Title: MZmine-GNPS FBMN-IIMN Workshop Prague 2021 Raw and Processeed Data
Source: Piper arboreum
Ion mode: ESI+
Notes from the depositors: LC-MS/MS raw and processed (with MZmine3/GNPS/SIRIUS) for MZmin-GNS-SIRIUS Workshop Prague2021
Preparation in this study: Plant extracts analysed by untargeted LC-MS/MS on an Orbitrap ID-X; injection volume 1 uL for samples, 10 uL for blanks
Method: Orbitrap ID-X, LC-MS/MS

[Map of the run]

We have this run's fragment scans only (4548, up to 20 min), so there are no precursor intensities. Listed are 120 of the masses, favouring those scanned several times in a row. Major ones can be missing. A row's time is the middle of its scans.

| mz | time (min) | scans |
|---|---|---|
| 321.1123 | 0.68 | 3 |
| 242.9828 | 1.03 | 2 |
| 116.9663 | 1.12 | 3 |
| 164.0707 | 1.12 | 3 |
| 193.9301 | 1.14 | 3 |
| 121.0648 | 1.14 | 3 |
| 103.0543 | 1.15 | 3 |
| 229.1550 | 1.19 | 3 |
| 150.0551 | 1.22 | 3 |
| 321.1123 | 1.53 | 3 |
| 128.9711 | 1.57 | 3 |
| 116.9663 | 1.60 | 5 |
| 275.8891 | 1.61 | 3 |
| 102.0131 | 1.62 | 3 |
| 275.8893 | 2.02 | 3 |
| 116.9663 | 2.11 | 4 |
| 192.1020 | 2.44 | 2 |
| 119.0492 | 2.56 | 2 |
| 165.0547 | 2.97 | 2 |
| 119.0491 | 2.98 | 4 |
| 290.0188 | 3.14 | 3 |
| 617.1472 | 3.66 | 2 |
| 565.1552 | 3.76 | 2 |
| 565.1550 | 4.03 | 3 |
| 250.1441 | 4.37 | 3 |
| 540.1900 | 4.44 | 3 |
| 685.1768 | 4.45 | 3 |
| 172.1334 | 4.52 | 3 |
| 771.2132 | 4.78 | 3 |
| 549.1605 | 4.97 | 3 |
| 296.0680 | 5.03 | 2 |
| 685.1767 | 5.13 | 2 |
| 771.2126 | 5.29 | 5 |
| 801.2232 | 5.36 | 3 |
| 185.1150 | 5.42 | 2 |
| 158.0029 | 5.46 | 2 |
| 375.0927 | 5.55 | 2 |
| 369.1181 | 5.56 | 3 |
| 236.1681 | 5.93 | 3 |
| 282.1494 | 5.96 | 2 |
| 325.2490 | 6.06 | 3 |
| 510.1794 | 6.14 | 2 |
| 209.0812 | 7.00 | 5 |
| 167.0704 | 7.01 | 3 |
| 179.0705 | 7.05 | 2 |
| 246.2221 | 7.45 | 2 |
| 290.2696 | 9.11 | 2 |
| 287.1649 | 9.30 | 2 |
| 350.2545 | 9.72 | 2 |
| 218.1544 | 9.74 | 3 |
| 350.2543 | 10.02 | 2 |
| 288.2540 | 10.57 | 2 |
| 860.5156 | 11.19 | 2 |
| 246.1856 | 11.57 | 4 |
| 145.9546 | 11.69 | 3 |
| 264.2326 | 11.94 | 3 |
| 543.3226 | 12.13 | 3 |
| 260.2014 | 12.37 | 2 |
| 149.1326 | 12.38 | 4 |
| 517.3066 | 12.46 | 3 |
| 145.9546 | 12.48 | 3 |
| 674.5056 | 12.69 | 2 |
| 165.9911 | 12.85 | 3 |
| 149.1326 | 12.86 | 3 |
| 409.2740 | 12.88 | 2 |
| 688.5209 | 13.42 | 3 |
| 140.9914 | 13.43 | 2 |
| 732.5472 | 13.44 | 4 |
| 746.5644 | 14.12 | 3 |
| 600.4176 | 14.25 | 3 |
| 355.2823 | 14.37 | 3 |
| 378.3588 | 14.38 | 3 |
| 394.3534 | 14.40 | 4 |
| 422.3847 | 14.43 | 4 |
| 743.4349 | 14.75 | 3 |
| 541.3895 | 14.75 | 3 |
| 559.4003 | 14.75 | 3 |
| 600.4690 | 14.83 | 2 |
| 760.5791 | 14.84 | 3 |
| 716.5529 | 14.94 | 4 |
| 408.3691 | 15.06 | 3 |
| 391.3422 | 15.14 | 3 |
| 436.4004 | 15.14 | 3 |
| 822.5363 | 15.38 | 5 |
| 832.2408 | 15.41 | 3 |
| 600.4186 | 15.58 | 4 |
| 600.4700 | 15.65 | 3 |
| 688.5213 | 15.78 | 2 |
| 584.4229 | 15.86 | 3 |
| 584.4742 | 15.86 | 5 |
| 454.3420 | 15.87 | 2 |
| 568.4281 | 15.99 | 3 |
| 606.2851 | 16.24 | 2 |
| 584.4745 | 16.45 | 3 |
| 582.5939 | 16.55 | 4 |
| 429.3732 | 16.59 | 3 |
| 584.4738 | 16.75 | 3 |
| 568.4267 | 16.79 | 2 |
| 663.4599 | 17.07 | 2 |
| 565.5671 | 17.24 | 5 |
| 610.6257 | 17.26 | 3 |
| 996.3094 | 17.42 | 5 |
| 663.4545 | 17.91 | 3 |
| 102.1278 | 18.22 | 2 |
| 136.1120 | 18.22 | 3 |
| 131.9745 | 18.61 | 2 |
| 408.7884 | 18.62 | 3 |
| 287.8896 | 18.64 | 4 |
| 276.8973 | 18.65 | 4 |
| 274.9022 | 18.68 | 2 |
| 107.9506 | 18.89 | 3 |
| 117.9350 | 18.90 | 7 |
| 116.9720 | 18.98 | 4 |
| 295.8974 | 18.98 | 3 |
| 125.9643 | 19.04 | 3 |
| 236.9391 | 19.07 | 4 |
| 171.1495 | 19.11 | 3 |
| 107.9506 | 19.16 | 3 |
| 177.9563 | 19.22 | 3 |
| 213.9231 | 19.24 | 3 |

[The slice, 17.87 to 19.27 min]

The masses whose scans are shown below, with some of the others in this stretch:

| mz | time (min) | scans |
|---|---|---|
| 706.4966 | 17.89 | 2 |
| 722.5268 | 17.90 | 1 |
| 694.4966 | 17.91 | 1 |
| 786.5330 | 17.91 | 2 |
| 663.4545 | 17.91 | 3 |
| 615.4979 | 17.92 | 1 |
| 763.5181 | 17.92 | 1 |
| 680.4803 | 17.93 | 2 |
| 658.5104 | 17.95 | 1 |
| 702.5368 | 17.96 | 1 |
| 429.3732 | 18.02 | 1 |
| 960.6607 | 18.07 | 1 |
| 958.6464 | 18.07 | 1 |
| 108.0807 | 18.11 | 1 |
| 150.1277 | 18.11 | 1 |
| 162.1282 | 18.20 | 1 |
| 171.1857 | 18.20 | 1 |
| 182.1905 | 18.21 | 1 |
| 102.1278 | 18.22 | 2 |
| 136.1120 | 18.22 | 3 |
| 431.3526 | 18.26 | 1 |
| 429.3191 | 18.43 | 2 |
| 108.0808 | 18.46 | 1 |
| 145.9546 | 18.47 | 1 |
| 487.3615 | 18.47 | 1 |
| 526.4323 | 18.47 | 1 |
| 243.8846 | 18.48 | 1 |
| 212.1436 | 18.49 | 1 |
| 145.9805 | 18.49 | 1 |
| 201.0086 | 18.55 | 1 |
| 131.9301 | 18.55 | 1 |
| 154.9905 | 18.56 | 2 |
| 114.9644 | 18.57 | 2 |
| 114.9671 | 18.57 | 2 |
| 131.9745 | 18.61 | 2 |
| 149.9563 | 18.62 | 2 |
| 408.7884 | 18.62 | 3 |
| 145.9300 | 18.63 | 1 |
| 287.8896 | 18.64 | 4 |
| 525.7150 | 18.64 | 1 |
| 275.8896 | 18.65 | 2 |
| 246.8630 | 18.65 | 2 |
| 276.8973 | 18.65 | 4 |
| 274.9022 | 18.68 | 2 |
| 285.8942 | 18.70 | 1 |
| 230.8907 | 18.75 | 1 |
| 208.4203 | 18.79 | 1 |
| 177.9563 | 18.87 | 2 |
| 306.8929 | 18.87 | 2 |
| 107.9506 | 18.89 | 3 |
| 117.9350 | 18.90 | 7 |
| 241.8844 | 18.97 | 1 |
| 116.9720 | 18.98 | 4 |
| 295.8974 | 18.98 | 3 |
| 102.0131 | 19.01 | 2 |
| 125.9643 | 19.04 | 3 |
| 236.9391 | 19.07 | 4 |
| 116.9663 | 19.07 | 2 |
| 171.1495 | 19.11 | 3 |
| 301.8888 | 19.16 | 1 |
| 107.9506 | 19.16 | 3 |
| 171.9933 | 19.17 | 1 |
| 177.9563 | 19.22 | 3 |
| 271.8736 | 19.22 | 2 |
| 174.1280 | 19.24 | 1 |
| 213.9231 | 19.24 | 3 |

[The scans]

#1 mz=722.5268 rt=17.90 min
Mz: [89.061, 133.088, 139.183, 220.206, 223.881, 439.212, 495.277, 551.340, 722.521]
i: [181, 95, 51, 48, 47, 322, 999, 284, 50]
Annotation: Tentative formulas, best first: C47H68N3O3+ 0.12.

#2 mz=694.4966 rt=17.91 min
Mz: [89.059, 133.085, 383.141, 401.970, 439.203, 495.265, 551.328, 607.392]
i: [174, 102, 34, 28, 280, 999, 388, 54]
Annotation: By mass alone: 133.085 C6H13O3+, 89.059 C4H9O2+. Possible markers: 89.059 (polyethylene glycol unit).

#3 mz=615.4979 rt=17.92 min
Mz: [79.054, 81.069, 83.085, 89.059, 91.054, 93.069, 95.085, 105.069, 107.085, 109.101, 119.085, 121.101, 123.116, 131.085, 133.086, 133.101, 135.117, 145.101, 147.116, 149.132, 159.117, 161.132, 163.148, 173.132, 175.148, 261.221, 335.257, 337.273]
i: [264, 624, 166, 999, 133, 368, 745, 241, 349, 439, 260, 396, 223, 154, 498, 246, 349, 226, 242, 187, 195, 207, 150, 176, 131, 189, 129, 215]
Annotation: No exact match. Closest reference: DG 36:6 ([M+H]+ 613.4827), shifted by +2.0157 (+H2). That gives C39H66O5 ([M+H]+). Reads as two more hydrogens (a reduced form). Treat the relationship as a lead only.
Annotated peaks:
  79.054 C6H7+
  81.069 C6H9+
  83.085 C6H11+
  91.054 C7H7+
  93.069 C7H9+
  95.085 C7H11+
  105.069 C8H9+
  107.085 C8H11+
  109.101 C8H13+
  119.085 C9H11+
  121.101 C9H13+
  123.116 C9H15+
  131.085 C10H11+
  133.101 C10H13+
  135.117 C10H15+
  145.101 C11H13+
  147.116 C11H15+
  149.132 C11H17+
  159.117 C12H15+
  161.132 C12H17+
  163.148 C12H19+
  173.132 C13H17+
  175.148 C13H19+
  261.221 C18H29O+
  335.257 C21H35O3+
  337.273 C21H37O3+

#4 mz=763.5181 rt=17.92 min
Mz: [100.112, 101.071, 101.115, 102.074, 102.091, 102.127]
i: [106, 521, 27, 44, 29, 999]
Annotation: By mass alone: 102.127 C6H16N+, 101.071 C4H9N2O+, 100.112 C6H14N+.

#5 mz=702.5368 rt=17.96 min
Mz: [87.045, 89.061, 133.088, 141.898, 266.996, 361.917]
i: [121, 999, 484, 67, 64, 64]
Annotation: Tentative composition C35H76NO12+.

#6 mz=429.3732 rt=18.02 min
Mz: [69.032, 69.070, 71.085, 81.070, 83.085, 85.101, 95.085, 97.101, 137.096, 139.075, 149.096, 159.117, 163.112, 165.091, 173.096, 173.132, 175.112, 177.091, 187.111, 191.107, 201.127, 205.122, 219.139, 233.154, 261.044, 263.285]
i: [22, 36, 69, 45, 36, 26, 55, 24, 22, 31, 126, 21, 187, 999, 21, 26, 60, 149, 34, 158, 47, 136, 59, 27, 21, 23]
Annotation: Composition C29H49O2+; not identified further. (p = 0.98).
Candidates for C29H48O2 [M+H]+, with the chance of each:
  Cc1c(C)c2c(c(C)c1O)CCC(C)(C=CCC(C)CCCC(C)CCCC(C)C)O2 (26%)
  not listed (74%)
Annotated peaks:
  71.085 C5H11+
  81.070 C6H9+
  95.085 C7H11+
  149.096 C10H13O+
  163.112 C11H15O+
  165.091 C10H13O2+
  175.112 C12H15O+
  177.091 C11H13O2+
  191.107 C12H15O2+
  201.127 C14H17O+
  205.122 C13H17O2+

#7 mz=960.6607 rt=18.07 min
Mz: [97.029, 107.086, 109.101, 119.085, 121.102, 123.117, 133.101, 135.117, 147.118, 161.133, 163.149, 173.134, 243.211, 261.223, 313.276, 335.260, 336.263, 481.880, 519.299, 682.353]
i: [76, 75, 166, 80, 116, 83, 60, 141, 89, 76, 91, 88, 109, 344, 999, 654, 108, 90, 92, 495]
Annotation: By mass alone: 133.101 C10H13+, 123.117 C9H15+, 119.085 C9H11+, 109.101 C8H13+, 107.086 C8H11+, 97.029 C5H5O2+.

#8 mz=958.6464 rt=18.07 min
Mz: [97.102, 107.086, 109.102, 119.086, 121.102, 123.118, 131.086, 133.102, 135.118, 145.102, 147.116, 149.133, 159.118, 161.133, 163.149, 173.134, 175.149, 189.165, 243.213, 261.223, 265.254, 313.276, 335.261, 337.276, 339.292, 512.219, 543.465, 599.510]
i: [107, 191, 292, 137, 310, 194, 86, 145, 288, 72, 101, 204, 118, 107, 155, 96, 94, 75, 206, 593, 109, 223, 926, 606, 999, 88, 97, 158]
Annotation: By mass alone: 147.116 C11H15+.

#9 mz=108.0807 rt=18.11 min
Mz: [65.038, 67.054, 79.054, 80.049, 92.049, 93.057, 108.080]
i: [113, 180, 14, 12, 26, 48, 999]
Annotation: Composition C7H10N+; not identified further. (p = 1.00).
Annotated peaks:
  65.038 C5H5+ loss of C2H5N
  67.054 C5H7+ loss of C2H3N
  79.054 C6H7+ loss of CH3N
  80.049 C5H6N+ loss of C2H4
  92.049 C6H6N+ loss of CH4
  93.057 C6H7N+•
  108.080 C7H10N+ (precursor)

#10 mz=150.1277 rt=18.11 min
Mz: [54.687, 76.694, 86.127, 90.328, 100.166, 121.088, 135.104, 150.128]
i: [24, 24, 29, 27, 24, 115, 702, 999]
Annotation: Composition C10H16N+; not identified further. (p = 1.00).
Annotated peaks:
  121.088 C8H11N+•
  135.104 C9H13N+•
  150.128 C10H16N+ (precursor)

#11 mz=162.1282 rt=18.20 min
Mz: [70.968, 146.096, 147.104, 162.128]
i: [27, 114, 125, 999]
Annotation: Composition C11H16N+; not identified further. (p = 1.00).
Candidates, with the chance of each:
  N-Methylephedrine, CC(C(O)c1ccccc1)N(C)C as [M+H-H2O]+ (27%)
  2,5-dimethyl-5,6,7,8-tetrahydroquinoline, Cc1ccc2c(n1)CCCC2C as [M+H]+ (3%)
  not listed (70%)
Annotated peaks:
  146.096 C10H12N+ loss of CH4
  147.104 C10H13N+•
  162.128 C11H16N+ (precursor)

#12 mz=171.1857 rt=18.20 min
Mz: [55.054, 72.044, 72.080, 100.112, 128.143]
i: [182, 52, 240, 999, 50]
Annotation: Ion C10H23N2+, likely [M+H]+ of C10H22N2; structure open. (p = 0.87).
Annotated peaks:
  55.054 C4H7+ loss of C6H16N2
  72.080 C4H10N+ loss of C6H13N
  100.112 C6H14N+ loss of C4H9N
  128.143 C8H18N+ loss of C2H5N

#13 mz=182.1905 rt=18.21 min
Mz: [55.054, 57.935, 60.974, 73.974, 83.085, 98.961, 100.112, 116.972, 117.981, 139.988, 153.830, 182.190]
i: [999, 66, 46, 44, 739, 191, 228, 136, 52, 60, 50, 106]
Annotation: Composition C12H24N+; not identified further. (p = 1.00). Likely class: Organonitrogen compounds.
Annotated peaks:
  55.054 C4H7+ loss of C8H17N
  83.085 C6H11+ loss of C6H13N
  100.112 C6H14N+ loss of C6H10
  182.190 C12H24N+ (precursor)

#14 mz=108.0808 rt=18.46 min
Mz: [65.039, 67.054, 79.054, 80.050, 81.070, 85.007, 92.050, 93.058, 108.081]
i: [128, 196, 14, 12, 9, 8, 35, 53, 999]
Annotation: Composition C7H10N+; not identified further. (p = 1.00).
Annotated peaks:
  65.039 C5H5+ loss of C2H5N
  67.054 C5H7+ loss of C2H3N
  79.054 C6H7+ loss of CH3N
  80.050 C5H6N+ loss of C2H4
  81.070 C6H9+ loss of HCN
  92.050 C6H6N+ loss of CH4
  93.058 C6H7N+•
  108.081 C7H10N+ (precursor)

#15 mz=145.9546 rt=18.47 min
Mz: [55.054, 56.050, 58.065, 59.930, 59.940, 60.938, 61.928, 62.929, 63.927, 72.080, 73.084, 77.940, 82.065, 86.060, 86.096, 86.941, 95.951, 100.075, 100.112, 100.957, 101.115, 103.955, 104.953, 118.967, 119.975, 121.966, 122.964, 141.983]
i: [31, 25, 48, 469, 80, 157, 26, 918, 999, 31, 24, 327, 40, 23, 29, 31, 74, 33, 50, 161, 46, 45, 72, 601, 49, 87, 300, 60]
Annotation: Reads as inorganic or metal-containing ion. (p = 0.80)

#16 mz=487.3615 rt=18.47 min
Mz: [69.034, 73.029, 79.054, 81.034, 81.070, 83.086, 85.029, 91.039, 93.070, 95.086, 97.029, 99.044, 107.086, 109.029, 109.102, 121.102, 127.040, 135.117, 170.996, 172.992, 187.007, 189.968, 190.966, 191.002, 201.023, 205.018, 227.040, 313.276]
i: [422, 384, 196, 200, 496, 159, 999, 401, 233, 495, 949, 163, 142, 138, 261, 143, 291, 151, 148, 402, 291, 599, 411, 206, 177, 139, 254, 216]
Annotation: By mass alone: 107.086 C8H11+, 99.044 C5H7O2+, 97.029 C5H5O2+, 95.086 C7H11+, 93.070 C7H9+, 91.039 C3H7O3+, 85.029 C4H5O2+, 83.086 C6H11+, 81.070 C6H9+, 81.034 C5H5O+, 79.054 C6H7+, 73.029 C3H5O2+, 69.034 C4H5O+.

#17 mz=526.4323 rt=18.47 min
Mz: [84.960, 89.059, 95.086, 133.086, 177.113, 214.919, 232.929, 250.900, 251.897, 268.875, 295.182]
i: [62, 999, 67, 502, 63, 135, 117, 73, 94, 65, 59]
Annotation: Tentative composition C27H60NO8+. The call may need more than this one scan. (p = 0.76).
Candidates for C27H56O8 [M+NH4]+, with the chance of each:
  CCCCCCCCCCCCCOCCOCCOCCOCCOCCOCCOCCO (13%)
  CC(C)CCCCCCCCCCOCCOCCOCCOCCOCCOCCOCCO (10%)
  not listed (77%)
Annotated peaks:
  95.086 C7H11+

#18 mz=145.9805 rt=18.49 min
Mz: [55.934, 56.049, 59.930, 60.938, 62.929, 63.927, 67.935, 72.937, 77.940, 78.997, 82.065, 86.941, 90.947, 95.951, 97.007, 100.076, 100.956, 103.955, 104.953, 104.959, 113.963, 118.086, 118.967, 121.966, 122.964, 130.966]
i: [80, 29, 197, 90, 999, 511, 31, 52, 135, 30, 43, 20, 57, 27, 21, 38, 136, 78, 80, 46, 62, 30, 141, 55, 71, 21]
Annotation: Reads as inorganic or metal-containing ion. (p = 0.80)

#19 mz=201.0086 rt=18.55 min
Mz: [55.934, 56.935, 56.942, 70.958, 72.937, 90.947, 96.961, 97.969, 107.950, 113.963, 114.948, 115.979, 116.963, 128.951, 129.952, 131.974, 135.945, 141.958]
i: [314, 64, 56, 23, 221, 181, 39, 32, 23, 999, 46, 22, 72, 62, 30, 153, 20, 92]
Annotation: Reads as inorganic or metal-containing ion. (p = 0.80)

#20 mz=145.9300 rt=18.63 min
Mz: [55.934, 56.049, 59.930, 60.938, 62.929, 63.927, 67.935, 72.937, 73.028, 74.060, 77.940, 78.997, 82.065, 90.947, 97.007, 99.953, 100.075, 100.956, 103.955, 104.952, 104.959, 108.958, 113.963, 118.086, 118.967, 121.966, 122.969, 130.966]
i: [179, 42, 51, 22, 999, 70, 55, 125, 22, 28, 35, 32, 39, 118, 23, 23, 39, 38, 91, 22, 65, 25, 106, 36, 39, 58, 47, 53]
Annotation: Reads as inorganic or metal-containing ion. (p = 0.80)

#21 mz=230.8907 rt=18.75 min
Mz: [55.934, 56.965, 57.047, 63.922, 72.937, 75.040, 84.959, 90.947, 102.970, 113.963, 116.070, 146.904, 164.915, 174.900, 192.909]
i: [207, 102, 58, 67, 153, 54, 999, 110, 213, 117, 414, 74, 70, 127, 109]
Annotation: Reads as inorganic or metal-containing ion. (p = 0.80)

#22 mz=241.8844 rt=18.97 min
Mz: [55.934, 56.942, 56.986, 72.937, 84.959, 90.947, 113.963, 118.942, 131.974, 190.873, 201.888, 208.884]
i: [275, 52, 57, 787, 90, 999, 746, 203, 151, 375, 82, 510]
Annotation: Reads as inorganic or metal-containing ion. (p = 0.80)

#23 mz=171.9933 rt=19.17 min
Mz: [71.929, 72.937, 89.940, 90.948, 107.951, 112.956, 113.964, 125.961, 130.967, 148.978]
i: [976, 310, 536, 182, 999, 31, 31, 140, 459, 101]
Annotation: Reads as inorganic or metal-containing ion. (p = 0.80)

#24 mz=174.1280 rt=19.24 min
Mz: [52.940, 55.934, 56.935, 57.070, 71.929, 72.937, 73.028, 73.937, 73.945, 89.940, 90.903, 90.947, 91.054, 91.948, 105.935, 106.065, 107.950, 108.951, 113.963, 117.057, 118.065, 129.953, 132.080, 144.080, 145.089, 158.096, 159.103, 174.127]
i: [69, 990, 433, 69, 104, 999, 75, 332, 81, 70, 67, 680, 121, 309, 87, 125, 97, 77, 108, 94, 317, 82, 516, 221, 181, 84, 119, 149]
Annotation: Tentative composition C12H16N+. The call may need more than this one scan. Some main peaks are unassigned, so the spectrum may be mixed.

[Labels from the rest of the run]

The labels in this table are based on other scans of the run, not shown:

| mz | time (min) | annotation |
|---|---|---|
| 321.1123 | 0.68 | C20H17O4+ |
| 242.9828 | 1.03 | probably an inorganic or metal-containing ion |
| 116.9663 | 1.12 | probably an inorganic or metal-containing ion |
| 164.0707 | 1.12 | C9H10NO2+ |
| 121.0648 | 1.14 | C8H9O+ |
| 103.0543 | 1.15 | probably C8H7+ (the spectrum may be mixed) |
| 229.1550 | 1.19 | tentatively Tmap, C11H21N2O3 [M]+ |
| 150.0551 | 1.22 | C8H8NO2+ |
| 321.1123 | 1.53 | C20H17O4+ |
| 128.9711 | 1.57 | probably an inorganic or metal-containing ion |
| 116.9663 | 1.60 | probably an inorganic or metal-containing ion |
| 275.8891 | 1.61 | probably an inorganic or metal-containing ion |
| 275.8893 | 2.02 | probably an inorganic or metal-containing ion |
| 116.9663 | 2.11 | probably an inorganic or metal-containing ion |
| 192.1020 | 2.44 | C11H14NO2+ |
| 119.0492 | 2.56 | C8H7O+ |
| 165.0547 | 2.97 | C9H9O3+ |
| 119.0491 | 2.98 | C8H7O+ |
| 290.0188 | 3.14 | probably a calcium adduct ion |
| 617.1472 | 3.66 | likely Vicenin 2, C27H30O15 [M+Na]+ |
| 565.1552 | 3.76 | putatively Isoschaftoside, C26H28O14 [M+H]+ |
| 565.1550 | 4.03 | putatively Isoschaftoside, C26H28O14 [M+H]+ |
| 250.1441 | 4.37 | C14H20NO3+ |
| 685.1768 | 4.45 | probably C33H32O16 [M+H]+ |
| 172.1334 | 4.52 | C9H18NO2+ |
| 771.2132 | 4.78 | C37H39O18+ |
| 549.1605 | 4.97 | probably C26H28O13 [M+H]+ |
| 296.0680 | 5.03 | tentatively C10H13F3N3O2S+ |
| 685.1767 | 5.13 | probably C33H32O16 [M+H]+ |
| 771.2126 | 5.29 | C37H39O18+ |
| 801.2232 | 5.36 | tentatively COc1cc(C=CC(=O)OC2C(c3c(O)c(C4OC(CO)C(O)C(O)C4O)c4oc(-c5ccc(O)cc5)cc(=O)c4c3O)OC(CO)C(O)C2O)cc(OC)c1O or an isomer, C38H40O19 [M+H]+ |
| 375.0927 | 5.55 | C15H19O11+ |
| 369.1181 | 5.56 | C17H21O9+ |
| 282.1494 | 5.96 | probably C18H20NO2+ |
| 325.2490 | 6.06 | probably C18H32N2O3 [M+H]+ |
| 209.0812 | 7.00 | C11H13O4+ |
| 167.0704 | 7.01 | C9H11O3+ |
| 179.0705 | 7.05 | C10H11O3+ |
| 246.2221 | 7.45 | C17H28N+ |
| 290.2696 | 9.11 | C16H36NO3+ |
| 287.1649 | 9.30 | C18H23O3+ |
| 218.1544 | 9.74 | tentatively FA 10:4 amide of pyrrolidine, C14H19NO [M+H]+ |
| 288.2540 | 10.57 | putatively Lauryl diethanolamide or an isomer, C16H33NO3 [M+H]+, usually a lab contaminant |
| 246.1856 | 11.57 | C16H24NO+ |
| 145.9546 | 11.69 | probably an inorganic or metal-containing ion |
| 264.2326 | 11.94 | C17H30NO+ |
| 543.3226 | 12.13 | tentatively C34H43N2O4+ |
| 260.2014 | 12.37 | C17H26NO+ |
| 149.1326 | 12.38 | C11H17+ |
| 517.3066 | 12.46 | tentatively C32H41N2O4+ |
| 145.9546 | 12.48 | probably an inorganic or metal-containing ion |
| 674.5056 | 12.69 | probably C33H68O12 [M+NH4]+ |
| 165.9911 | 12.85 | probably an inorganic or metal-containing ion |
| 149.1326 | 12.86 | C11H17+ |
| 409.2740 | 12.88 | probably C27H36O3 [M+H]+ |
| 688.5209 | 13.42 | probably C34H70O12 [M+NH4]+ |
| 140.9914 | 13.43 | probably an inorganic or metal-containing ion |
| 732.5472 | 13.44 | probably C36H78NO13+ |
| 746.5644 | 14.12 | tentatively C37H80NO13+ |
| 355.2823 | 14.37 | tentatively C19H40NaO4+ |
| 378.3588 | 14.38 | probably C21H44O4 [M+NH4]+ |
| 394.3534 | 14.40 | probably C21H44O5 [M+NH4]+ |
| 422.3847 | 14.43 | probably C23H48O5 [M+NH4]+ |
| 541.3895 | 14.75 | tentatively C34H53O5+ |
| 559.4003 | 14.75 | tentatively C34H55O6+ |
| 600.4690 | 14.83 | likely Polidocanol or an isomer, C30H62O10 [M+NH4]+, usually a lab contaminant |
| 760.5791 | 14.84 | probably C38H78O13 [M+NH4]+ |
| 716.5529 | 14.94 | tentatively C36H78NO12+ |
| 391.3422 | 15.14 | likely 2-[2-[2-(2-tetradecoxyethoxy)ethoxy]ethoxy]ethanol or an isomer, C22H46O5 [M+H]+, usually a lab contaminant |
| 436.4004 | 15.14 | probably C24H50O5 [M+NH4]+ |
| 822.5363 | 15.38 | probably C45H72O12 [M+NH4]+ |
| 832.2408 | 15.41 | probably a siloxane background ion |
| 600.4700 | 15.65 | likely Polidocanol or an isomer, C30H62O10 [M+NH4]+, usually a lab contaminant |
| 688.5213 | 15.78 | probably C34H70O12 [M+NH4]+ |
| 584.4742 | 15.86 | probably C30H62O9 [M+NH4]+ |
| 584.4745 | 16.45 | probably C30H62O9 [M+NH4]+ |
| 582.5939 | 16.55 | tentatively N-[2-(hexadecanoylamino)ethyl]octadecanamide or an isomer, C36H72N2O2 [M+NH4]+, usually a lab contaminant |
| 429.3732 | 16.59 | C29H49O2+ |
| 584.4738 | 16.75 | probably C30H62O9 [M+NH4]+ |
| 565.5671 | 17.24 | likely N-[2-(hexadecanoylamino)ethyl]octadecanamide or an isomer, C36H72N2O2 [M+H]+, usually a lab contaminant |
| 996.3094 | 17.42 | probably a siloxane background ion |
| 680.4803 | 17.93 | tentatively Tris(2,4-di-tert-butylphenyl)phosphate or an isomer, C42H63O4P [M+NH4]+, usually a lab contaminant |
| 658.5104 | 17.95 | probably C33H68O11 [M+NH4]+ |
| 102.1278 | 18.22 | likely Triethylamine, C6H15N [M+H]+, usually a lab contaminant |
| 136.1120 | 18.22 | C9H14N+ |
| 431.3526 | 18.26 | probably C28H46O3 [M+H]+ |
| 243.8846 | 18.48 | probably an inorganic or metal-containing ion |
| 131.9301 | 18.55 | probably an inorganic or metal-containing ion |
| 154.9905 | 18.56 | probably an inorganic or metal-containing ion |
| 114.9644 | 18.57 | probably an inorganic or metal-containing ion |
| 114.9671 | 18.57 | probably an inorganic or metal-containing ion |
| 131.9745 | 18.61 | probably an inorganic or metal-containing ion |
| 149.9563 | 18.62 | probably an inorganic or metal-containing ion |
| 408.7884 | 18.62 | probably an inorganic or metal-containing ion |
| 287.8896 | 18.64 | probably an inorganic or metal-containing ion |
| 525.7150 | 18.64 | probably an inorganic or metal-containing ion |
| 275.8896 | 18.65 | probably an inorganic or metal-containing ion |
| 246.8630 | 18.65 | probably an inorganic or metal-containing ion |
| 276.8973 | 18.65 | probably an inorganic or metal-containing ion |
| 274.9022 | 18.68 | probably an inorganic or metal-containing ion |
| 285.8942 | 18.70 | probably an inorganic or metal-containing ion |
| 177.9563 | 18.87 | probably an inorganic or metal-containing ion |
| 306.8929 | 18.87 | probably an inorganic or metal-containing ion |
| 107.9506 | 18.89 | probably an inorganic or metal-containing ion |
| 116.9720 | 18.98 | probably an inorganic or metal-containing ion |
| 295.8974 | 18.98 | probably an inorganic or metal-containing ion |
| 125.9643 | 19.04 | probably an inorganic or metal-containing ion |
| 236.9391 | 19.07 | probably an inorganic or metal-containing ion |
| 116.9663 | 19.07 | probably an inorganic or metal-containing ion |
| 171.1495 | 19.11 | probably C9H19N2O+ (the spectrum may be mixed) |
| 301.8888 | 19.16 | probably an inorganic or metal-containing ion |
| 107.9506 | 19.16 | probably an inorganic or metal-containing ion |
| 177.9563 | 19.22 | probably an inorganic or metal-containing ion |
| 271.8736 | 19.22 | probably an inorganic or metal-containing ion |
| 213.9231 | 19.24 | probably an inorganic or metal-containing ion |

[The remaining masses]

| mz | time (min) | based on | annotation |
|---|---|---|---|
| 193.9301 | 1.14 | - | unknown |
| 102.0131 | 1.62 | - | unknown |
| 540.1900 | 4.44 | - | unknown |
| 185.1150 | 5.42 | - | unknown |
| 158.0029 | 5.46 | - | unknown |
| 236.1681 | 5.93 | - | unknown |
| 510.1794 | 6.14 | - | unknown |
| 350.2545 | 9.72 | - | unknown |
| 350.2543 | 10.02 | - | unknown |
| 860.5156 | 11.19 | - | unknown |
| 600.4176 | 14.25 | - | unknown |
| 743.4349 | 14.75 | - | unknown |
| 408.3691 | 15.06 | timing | probably [M+NH4]+ of the molecule that gives 391.3422 (C22H46O5), usually a lab contaminant |
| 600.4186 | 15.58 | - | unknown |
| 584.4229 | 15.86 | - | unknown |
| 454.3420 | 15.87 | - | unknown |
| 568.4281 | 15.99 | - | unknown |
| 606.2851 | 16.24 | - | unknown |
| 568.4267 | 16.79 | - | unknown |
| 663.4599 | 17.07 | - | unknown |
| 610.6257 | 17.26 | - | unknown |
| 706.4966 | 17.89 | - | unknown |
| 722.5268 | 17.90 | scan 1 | unknown |
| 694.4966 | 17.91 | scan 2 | unknown |
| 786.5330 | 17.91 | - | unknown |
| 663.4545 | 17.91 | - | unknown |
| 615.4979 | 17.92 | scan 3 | probably C39H66O5 [M+H]+ |
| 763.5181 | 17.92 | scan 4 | unknown |
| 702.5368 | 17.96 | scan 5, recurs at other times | tentatively C35H76NO12+ (perhaps background, or a peak's tail) |
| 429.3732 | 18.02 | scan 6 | C29H49O2+ |
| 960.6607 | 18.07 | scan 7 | unknown |
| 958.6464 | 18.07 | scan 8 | unknown |
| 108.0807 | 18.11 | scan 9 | C7H10N+ |
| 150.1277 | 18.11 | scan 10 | C10H16N+ |
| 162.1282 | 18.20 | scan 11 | C11H16N+ |
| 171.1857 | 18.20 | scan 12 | probably C10H22N2 [M+H]+ |
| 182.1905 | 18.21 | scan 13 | C12H24N+ |
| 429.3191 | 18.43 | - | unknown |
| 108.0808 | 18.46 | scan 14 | C7H10N+ |
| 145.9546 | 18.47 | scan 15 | probably an inorganic or metal-containing ion |
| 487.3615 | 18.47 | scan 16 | unknown |
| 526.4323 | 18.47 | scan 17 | tentatively C27H60NO8+ |
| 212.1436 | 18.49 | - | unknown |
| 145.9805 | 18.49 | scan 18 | probably an inorganic or metal-containing ion |
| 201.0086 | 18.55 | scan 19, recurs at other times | probably an inorganic or metal-containing ion (perhaps background, or a peak's tail) |
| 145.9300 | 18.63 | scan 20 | probably an inorganic or metal-containing ion |
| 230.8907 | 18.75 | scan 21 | probably an inorganic or metal-containing ion |
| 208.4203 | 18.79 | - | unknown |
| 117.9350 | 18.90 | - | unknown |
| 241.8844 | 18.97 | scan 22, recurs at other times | probably an inorganic or metal-containing ion (perhaps background, or a peak's tail) |
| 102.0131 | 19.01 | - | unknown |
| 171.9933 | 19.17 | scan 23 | probably an inorganic or metal-containing ion |
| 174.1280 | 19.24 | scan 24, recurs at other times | tentatively C12H16N+ (the spectrum may be mixed) (perhaps background, or a peak's tail) |

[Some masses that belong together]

- At 15.14 min, 2 masses probably come from one molecule, likely 2-[2-[2-(2-tetradecoxyethoxy)ethoxy]ethoxy]ethanol or an isomer (C22H46O5), usually a lab contaminant: 391.3422 [M+H]+ and 408.3691 [M+NH4]+.